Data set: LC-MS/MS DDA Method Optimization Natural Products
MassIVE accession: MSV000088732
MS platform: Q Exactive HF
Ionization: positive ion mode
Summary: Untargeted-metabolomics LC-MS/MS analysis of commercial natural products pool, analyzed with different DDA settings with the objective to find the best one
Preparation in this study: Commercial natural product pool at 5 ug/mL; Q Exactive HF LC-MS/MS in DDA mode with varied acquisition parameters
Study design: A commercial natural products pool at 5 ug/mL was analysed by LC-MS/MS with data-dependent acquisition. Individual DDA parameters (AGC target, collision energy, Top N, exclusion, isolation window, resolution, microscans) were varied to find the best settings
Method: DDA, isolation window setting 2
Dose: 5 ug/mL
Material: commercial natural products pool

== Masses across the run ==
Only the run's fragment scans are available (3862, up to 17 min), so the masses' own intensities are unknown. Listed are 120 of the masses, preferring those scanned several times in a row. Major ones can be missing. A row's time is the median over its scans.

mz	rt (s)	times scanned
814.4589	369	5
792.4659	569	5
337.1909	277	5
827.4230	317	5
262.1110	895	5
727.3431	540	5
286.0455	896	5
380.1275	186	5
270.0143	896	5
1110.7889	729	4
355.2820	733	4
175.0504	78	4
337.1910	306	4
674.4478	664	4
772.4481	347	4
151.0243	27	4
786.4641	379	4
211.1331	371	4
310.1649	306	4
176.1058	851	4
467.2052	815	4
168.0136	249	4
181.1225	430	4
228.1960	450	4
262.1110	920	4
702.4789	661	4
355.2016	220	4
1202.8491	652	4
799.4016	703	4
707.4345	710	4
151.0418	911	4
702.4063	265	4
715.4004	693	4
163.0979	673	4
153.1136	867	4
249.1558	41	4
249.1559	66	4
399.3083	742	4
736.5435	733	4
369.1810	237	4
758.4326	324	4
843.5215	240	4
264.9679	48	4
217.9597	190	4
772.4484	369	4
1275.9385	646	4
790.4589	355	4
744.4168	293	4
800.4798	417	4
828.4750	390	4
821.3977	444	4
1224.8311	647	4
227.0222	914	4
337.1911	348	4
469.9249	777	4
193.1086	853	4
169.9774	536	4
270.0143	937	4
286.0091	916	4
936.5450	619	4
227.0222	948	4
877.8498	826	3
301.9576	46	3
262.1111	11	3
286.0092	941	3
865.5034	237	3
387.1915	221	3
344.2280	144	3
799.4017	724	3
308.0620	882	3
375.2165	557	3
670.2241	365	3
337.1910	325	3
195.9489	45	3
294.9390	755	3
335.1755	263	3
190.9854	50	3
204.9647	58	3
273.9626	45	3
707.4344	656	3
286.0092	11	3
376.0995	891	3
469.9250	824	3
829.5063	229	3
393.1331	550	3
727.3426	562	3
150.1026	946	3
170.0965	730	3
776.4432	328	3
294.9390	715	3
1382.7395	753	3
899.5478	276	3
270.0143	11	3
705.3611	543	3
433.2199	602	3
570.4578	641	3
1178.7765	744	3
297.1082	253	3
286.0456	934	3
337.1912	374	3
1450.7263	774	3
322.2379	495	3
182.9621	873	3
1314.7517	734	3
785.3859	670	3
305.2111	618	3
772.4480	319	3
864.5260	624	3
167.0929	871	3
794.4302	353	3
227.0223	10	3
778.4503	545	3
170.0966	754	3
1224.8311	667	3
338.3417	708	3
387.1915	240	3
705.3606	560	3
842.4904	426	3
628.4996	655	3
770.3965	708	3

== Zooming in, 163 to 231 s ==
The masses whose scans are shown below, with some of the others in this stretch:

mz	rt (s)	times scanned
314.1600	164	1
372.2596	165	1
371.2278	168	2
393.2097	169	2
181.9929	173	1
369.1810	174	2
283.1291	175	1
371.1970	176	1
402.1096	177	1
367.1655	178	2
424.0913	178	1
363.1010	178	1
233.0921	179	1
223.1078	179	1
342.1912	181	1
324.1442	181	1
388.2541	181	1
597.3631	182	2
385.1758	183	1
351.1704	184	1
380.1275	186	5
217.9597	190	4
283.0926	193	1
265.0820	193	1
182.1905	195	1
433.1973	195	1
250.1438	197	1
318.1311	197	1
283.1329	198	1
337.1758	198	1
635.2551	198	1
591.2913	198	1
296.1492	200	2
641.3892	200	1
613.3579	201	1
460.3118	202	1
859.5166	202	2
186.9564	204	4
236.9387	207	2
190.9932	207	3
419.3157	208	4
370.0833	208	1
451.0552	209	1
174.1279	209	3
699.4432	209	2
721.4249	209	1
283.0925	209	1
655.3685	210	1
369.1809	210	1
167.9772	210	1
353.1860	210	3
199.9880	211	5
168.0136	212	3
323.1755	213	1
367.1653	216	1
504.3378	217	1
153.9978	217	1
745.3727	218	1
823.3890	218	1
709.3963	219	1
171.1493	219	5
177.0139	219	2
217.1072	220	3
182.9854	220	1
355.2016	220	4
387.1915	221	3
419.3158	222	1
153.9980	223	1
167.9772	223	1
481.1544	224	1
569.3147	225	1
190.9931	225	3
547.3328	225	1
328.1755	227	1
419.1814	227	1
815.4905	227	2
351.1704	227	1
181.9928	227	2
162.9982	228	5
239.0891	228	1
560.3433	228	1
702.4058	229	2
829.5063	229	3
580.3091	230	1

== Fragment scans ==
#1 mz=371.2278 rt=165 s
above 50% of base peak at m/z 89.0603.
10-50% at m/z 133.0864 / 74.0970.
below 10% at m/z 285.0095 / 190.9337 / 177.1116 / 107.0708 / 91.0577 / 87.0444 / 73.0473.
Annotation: Octaethylene glycol, OCCOCCOCCOCCOCCOCCOCCOCCO; C16H34O9, [M+H]+. No standard was run. Class: Organooxygen compounds.
Possible structures for C16H34O9 [M+H]+ (probability):
  Octaethylene glycol, OCCOCCOCCOCCOCCOCCOCCOCCO 0.90
  none of these 0.10
Peak formulas, by exact mass:
  87.0444: C4H7O2+
  89.0603: C4H9O2+ (*CCOCCO)
  133.0864: C6H13O3+ (*CCOCCOCCO)
  177.1116: C8H17O4+ (*CCOCCOCCOCCO)

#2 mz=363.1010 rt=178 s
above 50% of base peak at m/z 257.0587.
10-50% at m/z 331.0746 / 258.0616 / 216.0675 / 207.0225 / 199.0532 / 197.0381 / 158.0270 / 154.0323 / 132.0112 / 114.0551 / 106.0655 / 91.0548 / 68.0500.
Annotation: C17H19N2O5S+; most likely C17H18N2O5S as [M+H]+. No structure assigned.
Peak formulas, by exact mass:
  68.0500: C4H6N+
  91.0548: C7H7+
  106.0655: C7H8N+
  114.0551: C5H8NO2+
  132.0112: C4H6NO2S+
  154.0323: C7H8NOS+
  158.0270: C6H8NO2S+
  199.0532: C8H11N2O2S+ (loss of C9H8O3)
  207.0225: C9H7N2O2S+ (loss of C8H12O3)
  257.0587: C10H13N2O4S+ (loss of C7H6O)
  331.0746: C16H15N2O4S+ (loss of CH4O)

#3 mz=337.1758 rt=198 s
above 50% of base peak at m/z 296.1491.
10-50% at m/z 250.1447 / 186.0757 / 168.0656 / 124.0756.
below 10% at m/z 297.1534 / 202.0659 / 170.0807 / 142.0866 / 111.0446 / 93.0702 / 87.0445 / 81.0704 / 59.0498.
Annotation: Tentative composition C17H25N2O5+. This ion alone may not settle the call.
Peak formulas, by exact mass:
  59.0498: C3H7O+
  81.0704: C6H9+
  87.0445: C4H7O2+
  93.0702: C7H9+
  111.0446: C6H7O2+
  124.0756: C7H10NO+
  142.0866: C7H12NO2+ (loss of C10H13NO3)
  168.0656: C8H10NO3+ (loss of C9H15NO2)
  170.0807: C8H12NO3+ (loss of C9H13NO2)
  186.0757: C8H12NO4+ (loss of C9H13NO)
  250.1447: C14H20NO3+ (loss of C3H5NO2)
  296.1491: C15H22NO5+ (loss of C2H3N)

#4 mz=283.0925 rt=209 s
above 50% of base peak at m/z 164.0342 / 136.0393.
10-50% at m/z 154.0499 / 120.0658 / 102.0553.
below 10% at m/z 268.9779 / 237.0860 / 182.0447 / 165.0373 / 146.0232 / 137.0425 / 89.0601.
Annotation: [M+H]+ of C12H14N2O6; a weak lead is N-(3-formamido-2-hydroxybenzoyl)-l-threonine, CC(O)C(NC(=O)c1cccc(NC=O)c1O)C(=O)O or something close to it.
Possible structures for C12H14N2O6 [M+H]+ (probability):
  N-(3-formamido-2-hydroxybenzoyl)-l-threonine, CC(O)C(NC(=O)c1cccc(NC=O)c1O)C(=O)O 0.36
  COC(=O)C(CO)NC(=O)c1cccc(NC=O)c1O 0.05
  CC(OC(=O)c1cccc(NC=O)c1O)C(N)C(=O)O (in silico) 0.04
  none of these 0.55
Peak formulas, by exact mass:
  89.0601: C4H9O2+ (loss of C8H6N2O4)
  102.0553: C4H8NO2+ (loss of C8H7NO4)
  120.0658: C4H10NO3+ (loss of C8H5NO3)
  136.0393: C7H6NO2+ (loss of C5H9NO4)
  154.0499: C7H8NO3+ (loss of C5H7NO3)
  164.0342: C8H6NO3+ (loss of C4H9NO3)
  182.0447: C8H8NO4+ (loss of C4H7NO2)

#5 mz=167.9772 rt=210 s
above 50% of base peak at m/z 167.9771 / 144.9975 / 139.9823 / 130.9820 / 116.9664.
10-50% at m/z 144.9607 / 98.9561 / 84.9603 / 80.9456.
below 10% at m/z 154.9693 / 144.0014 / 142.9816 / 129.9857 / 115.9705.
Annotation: Likely inorganic or metal-containing ion.

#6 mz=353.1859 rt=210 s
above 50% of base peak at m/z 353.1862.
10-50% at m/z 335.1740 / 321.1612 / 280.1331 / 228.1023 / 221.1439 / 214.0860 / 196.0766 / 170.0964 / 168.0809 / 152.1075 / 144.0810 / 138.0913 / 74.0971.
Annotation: C21H25N2O3+; most likely C21H24N2O3 as [M+H]+. No structure assigned.
Peak formulas, by exact mass:
  74.0971: C4H12N+
  138.0913: C8H12NO+
  144.0810: C10H10N+
  152.1075: C9H14NO+
  168.0809: C12H10N+ (loss of C9H15NO3)
  170.0964: C12H12N+ (loss of C9H13NO3)
  196.0766: C13H10NO+ (loss of C8H15NO2)
  214.0860: C13H12NO2+ (loss of C8H13NO)
  228.1023: C14H14NO2+ (loss of C7H11NO)
  280.1331: C18H18NO2+ (loss of C3H7NO)
  321.1612: C20H21N2O2+ (loss of CH4O)
  353.1862: precursor

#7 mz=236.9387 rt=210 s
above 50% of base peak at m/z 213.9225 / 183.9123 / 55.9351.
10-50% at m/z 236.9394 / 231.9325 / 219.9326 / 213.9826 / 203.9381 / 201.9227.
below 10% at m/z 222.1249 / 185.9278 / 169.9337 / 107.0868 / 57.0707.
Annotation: Likely inorganic or metal-containing ion.

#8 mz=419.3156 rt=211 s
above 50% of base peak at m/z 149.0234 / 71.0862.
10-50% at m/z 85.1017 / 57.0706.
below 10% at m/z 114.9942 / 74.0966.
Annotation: C26H43O4+; most likely C26H42O4 as [M+H]+. No structure assigned.
Peak formulas, by exact mass:
  57.0706: C4H9+
  71.0862: C5H11+
  85.1017: C6H13+
  149.0234: C8H5O3+

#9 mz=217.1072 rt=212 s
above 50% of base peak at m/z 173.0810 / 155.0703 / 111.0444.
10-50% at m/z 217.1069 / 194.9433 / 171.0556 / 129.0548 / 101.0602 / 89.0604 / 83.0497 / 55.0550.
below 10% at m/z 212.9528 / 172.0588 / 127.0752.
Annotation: [M+H]+ of C10H16O5; best candidate, uncertain: Lactone G (AA-DEG), O=C1CCCCC(=O)OCCOCCO1.
Possible structures for C10H16O5 [M+H]+ (probability):
  Lactone G (AA-DEG), O=C1CCCCC(=O)OCCOCCO1 0.60
  none of these 0.40
Peak formulas, by exact mass:
  55.0550: C4H7+ (loss of C6H10O5)
  83.0497: C5H7O+ (loss of C5H10O4)
  89.0604: C4H9O2+ (loss of C6H8O3)
  101.0602: C5H9O2+ (loss of C5H8O3)
  111.0444: C6H7O2+ (loss of C4H10O3)
  127.0752: C7H11O2+ (loss of C3H6O3)
  129.0548: C6H9O3+ (loss of C4H8O2)
  155.0703: C8H11O3+ (loss of C2H6O2)
  173.0810: C8H13O4+ (loss of C2H4O)
  217.1069: precursor

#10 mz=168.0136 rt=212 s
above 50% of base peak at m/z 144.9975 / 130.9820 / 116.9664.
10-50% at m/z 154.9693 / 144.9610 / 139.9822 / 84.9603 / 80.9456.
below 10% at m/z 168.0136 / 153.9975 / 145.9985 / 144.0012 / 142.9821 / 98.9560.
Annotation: Likely inorganic or metal-containing ion.

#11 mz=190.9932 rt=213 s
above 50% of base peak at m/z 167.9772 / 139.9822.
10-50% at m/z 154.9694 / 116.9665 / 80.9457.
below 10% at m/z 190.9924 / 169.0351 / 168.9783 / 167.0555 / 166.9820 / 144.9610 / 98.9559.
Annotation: Likely inorganic or metal-containing ion.

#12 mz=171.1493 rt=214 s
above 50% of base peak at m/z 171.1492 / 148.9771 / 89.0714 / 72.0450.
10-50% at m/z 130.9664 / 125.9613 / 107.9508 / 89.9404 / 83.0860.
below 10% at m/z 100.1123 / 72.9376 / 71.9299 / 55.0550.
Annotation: Tentative composition C9H19N2O+.

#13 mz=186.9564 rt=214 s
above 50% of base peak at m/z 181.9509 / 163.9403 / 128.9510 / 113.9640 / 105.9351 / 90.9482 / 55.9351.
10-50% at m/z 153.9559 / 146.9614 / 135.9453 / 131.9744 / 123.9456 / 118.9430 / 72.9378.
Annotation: Likely inorganic or metal-containing ion.

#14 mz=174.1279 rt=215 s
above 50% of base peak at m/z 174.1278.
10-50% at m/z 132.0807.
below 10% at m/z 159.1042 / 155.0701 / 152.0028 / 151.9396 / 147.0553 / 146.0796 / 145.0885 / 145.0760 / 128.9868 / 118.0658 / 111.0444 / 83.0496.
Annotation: [M+H]+ of C12H15N; best candidate, uncertain: 2,2,4-Trimethyl-1,2-dihydroquinoline, CC1=CC(C)(C)Nc2ccccc21.

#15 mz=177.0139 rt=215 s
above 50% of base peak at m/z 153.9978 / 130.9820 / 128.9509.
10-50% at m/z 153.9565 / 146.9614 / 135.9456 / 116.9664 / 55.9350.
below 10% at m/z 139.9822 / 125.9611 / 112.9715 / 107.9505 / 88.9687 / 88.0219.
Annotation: Likely inorganic or metal-containing ion.

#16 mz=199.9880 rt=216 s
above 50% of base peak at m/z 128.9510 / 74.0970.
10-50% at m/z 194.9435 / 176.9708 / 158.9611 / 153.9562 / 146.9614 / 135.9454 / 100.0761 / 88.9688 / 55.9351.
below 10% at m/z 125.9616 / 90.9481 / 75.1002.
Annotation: Likely inorganic or metal-containing ion.

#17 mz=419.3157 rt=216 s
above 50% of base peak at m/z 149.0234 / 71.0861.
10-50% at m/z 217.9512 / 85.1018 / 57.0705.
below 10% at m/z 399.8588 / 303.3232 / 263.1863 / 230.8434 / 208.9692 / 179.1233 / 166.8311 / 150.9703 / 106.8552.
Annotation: C26H43O4+; most likely C26H42O4 as [M+H]+. No structure assigned.
Peak formulas, by exact mass:
  57.0705: C4H9+
  71.0861: C5H11+
  85.1018: C6H13+
  149.0234: C8H5O3+

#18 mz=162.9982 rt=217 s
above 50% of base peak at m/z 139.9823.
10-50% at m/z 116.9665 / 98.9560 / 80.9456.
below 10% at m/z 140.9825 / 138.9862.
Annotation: Likely inorganic or metal-containing ion.

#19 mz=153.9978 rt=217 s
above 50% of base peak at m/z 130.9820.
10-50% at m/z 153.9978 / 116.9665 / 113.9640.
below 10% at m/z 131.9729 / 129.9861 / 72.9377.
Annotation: Likely inorganic or metal-containing ion.

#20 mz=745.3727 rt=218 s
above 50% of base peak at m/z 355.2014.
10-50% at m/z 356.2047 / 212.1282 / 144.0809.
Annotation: Small ions: 144.0809 C10H10N+. Formula candidates: C43H57N2O5S2+, score 0.13.

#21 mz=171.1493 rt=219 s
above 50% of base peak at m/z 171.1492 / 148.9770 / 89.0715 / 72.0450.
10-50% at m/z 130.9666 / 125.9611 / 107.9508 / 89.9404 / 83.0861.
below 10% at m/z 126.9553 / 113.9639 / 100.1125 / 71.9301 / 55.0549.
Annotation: Tentative composition C9H19N2O+.

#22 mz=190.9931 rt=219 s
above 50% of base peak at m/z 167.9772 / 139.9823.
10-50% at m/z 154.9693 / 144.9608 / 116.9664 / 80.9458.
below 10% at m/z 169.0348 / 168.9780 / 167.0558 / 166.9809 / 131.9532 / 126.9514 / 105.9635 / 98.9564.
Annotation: Likely inorganic or metal-containing ion.

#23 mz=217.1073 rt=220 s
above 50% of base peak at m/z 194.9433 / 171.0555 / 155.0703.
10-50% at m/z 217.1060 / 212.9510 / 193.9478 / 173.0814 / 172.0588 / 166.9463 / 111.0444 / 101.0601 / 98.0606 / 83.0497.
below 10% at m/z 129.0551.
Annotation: The ion is C10H17O5+. This scan alone may not settle the call. Much of the strong signal is not assigned to this ion.

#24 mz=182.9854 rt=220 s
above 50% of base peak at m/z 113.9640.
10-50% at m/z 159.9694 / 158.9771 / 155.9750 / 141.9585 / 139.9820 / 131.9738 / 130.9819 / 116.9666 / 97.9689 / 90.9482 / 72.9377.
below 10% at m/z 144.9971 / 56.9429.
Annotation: Likely inorganic or metal-containing ion.

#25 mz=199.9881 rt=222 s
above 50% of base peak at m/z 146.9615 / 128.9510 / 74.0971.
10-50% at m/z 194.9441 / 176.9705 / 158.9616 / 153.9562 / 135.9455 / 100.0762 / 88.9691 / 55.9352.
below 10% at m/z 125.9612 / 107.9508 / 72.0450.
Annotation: Likely inorganic or metal-containing ion.

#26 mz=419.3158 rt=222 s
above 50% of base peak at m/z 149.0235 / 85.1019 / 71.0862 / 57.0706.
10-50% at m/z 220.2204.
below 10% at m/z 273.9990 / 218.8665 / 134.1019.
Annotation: C26H43O4+; most likely C26H42O4 as [M+H]+. No structure assigned.
Peak formulas, by exact mass:
  57.0706: C4H9+
  71.0862: C5H11+
  85.1019: C6H13+
  149.0235: C8H5O3+

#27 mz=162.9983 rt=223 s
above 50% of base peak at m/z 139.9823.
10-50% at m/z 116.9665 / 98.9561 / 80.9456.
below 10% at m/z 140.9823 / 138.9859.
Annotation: Likely inorganic or metal-containing ion.

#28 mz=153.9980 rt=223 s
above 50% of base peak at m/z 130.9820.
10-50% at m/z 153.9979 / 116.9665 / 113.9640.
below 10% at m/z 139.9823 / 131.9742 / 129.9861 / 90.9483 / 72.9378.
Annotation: Likely inorganic or metal-containing ion.

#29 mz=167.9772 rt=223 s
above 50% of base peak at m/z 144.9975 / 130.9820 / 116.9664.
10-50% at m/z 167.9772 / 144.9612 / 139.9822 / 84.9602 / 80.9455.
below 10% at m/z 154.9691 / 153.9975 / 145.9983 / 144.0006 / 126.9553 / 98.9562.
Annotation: Likely inorganic or metal-containing ion.

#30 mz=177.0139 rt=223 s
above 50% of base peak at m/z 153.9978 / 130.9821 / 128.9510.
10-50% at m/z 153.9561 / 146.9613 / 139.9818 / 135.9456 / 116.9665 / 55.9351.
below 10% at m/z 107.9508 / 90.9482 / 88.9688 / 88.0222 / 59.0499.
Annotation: Likely inorganic or metal-containing ion.

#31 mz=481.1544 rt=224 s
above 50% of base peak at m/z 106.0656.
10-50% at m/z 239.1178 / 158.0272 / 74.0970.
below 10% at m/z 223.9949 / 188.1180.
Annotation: Likely CC1=C(C(=O)O)N2C(=O)C(NC(=O)C(NC(=O)C(N)c3ccccc3)c3ccccc3)C2SC1 or a close isomer (C24H24N4O5S, [M+H]+).
Peak formulas, by exact mass:
  74.0970: C4H12N+
  106.0656: C7H8N+
  158.0272: C6H8NO2S+
  188.1180: C11H14N3+

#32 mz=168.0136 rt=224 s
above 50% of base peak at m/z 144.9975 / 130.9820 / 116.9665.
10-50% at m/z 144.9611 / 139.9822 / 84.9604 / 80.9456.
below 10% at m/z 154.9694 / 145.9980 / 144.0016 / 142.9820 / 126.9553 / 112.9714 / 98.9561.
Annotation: Likely inorganic or metal-containing ion.

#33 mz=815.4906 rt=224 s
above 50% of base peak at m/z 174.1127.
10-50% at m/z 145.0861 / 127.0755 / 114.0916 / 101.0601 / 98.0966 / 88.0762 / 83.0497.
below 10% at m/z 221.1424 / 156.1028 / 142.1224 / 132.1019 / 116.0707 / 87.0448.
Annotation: [M+H]+ of C41H70N2O14; best candidate, uncertain: COC1C(O)CC(=O)OC(C)CC=CC=CC(OC2CCC(N)C(C)O2)C(C)CC(CC=O)C1OC1OC(C)C(OC2CC(C)(O)C(O)C(C)O2)C(N(C)C)C1O. Class: Organooxygen compounds.
Possible structures for C41H70N2O14 [M+H]+ (probability):
  COC1C(O)CC(=O)OC(C)CC=CC=CC(OC2CCC(N)C(C)O2)C(C)CC(CC=O)C1OC1OC(C)C(OC2CC(C)(O)C(O)C(C)O2)C(N(C)C)C1O 0.60
  none of these 0.40
Peak formulas, by exact mass:
  83.0497: C5H7O+
  87.0448: C4H7O2+
  88.0762: C4H10NO+
  98.0966: C6H12N+
  101.0601: C5H9O2+
  114.0916: C6H12NO+
  116.0707: C5H10NO2+
  127.0755: C7H11O2+
  132.1019: C6H14NO2+
  142.1224: C8H16NO+
  145.0861: C7H13O3+
  156.1028: C8H14NO2+
  174.1127: C8H16NO3+

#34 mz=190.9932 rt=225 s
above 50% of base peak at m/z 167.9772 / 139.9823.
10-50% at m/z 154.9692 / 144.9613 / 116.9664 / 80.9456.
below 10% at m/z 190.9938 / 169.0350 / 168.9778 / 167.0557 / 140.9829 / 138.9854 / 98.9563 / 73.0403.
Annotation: Likely inorganic or metal-containing ion.

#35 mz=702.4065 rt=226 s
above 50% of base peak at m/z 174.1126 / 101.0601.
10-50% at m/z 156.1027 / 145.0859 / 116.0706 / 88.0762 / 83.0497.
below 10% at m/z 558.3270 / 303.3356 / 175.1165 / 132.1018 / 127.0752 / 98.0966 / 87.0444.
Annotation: [M+H]+ of C35H59NO13, probably Turimycin, COC1C(O)CC(=O)OC(C)CC=CC=CC(O)C(C)CC(CC=O)C1OC1OC(C)C(OC2CC(C)(O)C(O)C(C)O2)C(N(C)C)C1O.
Possible structures for C35H59NO13 [M+H]+ (probability):
  Turimycin, COC1C(O)CC(=O)OC(C)CC=CC=CC(O)C(C)CC(CC=O)C1OC1OC(C)C(OC2CC(C)(O)C(O)C(C)O2)C(N(C)C)C1O 0.78
  none of these 0.22
Peak formulas, by exact mass:
  83.0497: C5H7O+
  87.0444: C4H7O2+
  88.0762: C4H10NO+
  98.0966: C6H12N+
  101.0601: C5H9O2+
  116.0706: C5H10NO2+
  127.0752: C7H11O2+
  132.1018: C6H14NO2+
  145.0859: C7H13O3+ (*C1CC(C)(O)C(O)C(C)O1)
  156.1027: C8H14NO2+
  174.1126: C8H16NO3+
  558.3270: C28H48NO10+ (loss of C7H12O3)

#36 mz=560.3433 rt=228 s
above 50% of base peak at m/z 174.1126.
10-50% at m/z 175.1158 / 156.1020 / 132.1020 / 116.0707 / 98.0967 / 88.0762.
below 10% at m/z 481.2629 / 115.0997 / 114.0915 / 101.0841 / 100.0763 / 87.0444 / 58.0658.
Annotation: C28H50NO10+; most likely C28H49NO10 as [M+H]+. No structure assigned.
Peak formulas, by exact mass:
  58.0658: C3H8N+
  87.0444: C4H7O2+
  88.0762: C4H10NO+
  98.0967: C6H12N+
  100.0763: C5H10NO+
  114.0915: C6H12NO+
  116.0707: C5H10NO2+
  132.1020: C6H14NO2+
  156.1020: C8H14NO2+
  174.1126: C8H16NO3+

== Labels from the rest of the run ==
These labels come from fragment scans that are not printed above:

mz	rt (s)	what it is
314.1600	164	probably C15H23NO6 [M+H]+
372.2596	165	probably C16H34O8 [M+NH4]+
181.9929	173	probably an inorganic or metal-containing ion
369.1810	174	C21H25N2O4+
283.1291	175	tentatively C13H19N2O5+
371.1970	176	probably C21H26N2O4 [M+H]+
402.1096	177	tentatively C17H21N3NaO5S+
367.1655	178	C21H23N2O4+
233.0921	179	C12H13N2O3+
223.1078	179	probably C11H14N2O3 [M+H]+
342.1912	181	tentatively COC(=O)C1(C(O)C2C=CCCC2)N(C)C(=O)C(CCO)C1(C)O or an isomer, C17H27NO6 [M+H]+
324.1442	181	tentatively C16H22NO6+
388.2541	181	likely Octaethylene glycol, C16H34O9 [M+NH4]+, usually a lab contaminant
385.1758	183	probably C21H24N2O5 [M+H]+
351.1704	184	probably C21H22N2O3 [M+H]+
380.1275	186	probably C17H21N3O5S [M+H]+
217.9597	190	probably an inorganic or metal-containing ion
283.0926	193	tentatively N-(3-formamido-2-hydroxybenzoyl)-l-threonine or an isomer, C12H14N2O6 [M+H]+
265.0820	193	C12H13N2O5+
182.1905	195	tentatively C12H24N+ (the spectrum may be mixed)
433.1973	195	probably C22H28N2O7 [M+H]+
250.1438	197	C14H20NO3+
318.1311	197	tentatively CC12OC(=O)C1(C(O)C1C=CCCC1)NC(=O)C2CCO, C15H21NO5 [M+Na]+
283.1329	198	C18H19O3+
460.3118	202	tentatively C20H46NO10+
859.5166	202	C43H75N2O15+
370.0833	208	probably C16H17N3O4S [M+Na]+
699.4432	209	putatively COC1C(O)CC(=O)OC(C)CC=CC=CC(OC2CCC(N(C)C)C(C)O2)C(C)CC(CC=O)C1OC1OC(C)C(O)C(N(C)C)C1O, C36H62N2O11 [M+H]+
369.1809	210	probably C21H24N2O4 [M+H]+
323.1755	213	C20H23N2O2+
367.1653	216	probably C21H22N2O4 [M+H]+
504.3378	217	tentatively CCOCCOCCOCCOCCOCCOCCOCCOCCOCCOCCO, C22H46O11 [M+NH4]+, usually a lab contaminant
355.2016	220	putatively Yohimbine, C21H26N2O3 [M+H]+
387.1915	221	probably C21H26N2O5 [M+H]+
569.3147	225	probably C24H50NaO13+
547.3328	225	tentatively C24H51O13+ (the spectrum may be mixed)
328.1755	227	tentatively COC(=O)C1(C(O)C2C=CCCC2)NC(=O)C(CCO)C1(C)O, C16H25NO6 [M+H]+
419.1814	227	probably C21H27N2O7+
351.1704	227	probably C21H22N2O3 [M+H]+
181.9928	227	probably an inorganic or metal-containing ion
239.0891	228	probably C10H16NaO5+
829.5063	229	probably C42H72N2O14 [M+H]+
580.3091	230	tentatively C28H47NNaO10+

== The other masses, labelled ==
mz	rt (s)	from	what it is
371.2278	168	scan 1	Octaethylene glycol, C16H34O9 [M+H]+, usually a lab contaminant
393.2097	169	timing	probably [M+Na]+ of the molecule that gives 371.2278 (Octaethylene glycol), usually a lab contaminant
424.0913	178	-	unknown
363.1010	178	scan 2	probably C17H18N2O5S [M+H]+
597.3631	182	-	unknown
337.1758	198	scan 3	tentatively C17H25N2O5+
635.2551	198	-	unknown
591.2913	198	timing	probably [2M+H]+ of the molecule that gives 318.1311 (tentatively CC12OC(=O)C1(C(O)C1C=CCCC1)NC(=O)C2CCO)
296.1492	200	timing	probably [M+H]+ of the molecule that gives 318.1311 (tentatively CC12OC(=O)C1(C(O)C1C=CCCC1)NC(=O)C2CCO)
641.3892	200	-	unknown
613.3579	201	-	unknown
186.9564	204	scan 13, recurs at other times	probably an inorganic or metal-containing ion (perhaps background, or a peak's tail)
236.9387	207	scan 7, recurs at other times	probably an inorganic or metal-containing ion (perhaps background, or a peak's tail)
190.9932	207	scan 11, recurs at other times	probably an inorganic or metal-containing ion (perhaps background, or a peak's tail)
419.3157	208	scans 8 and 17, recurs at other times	probably C26H42O4 [M+H]+ (perhaps background, or a peak's tail)
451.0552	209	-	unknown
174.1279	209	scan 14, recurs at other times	tentatively 2,2,4-Trimethyl-1,2-dihydroquinoline, C12H15N [M+H]+, usually a lab contaminant (perhaps background, or a peak's tail)
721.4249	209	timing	probably [M+Na]+ of the molecule that gives 699.4432 (C36H62N2O11)
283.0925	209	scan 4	tentatively N-(3-formamido-2-hydroxybenzoyl)-l-threonine or an isomer, C12H14N2O6 [M+H]+
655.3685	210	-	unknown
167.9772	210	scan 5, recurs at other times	probably an inorganic or metal-containing ion (perhaps background, or a peak's tail)
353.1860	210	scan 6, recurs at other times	probably C21H24N2O3 [M+H]+ (perhaps background, or a peak's tail)
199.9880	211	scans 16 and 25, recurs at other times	probably an inorganic or metal-containing ion (perhaps background, or a peak's tail)
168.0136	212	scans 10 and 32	probably an inorganic or metal-containing ion
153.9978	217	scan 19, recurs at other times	probably an inorganic or metal-containing ion (perhaps background, or a peak's tail)
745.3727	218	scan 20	unknown
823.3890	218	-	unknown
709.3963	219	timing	probably [2M+H]+ of the molecule that gives 355.2016 (putatively Yohimbine)
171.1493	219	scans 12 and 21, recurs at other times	tentatively C9H19N2O+ (perhaps background, or a peak's tail)
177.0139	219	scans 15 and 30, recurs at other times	probably an inorganic or metal-containing ion (perhaps background, or a peak's tail)
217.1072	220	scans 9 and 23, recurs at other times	tentatively Lactone G (AA-DEG), C10H16O5 [M+H]+, usually a lab contaminant (perhaps background, or a peak's tail)
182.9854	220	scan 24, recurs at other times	probably an inorganic or metal-containing ion (perhaps background, or a peak's tail)
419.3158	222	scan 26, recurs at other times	probably C26H42O4 [M+H]+ (perhaps background, or a peak's tail)
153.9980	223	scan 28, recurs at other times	probably an inorganic or metal-containing ion (perhaps background, or a peak's tail)
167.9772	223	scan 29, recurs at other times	probably an inorganic or metal-containing ion (perhaps background, or a peak's tail)
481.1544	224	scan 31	likely CC1=C(C(=O)O)N2C(=O)C(NC(=O)C(NC(=O)C(N)c3ccccc3)c3ccccc3)C2SC1 or an isomer, C24H24N4O5S [M+H]+
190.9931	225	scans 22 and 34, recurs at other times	probably an inorganic or metal-containing ion (perhaps background, or a peak's tail)
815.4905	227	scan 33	tentatively COC1C(O)CC(=O)OC(C)CC=CC=CC(OC2CCC(N)C(C)O2)C(C)CC(CC=O)C1OC1OC(C)C(OC2CC(C)(O)C(O)C(C)O2)C(N(C)C)C1O, C41H70N2O14 [M+H]+
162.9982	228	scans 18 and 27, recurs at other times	probably an inorganic or metal-containing ion (perhaps background, or a peak's tail)
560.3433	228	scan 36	probably C28H49NO10 [M+H]+
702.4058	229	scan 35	likely Turimycin, C35H59NO13 [M+H]+

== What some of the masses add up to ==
- At 168 s, 2 masses probably come from one molecule, Octaethylene glycol (C16H34O9), usually a lab contaminant: 371.2278 [M+H]+ and 393.2097 [M+Na]+.
- At 197 s, 3 masses probably come from one molecule, tentatively CC12OC(=O)C1(C(O)C1C=CCCC1)NC(=O)C2CCO (C15H21NO5): 318.1311 [M+Na]+, 296.1492 [M+H]+ and 591.2913 [2M+H]+.
- At 209 s, 2 masses probably come from one molecule, putatively COC1C(O)CC(=O)OC(C)CC=CC=CC(OC2CCC(N(C)C)C(C)O2)C(C)CC(CC=O)C1OC1OC(C)C(O)C(N(C)C)C1O (C36H62N2O11): 699.4432 [M+H]+ and 721.4249 [M+Na]+.
- At 220 s, 2 masses probably come from one molecule, putatively Yohimbine (C21H26N2O3): 355.2016 [M+H]+ and 709.3963 [2M+H]+.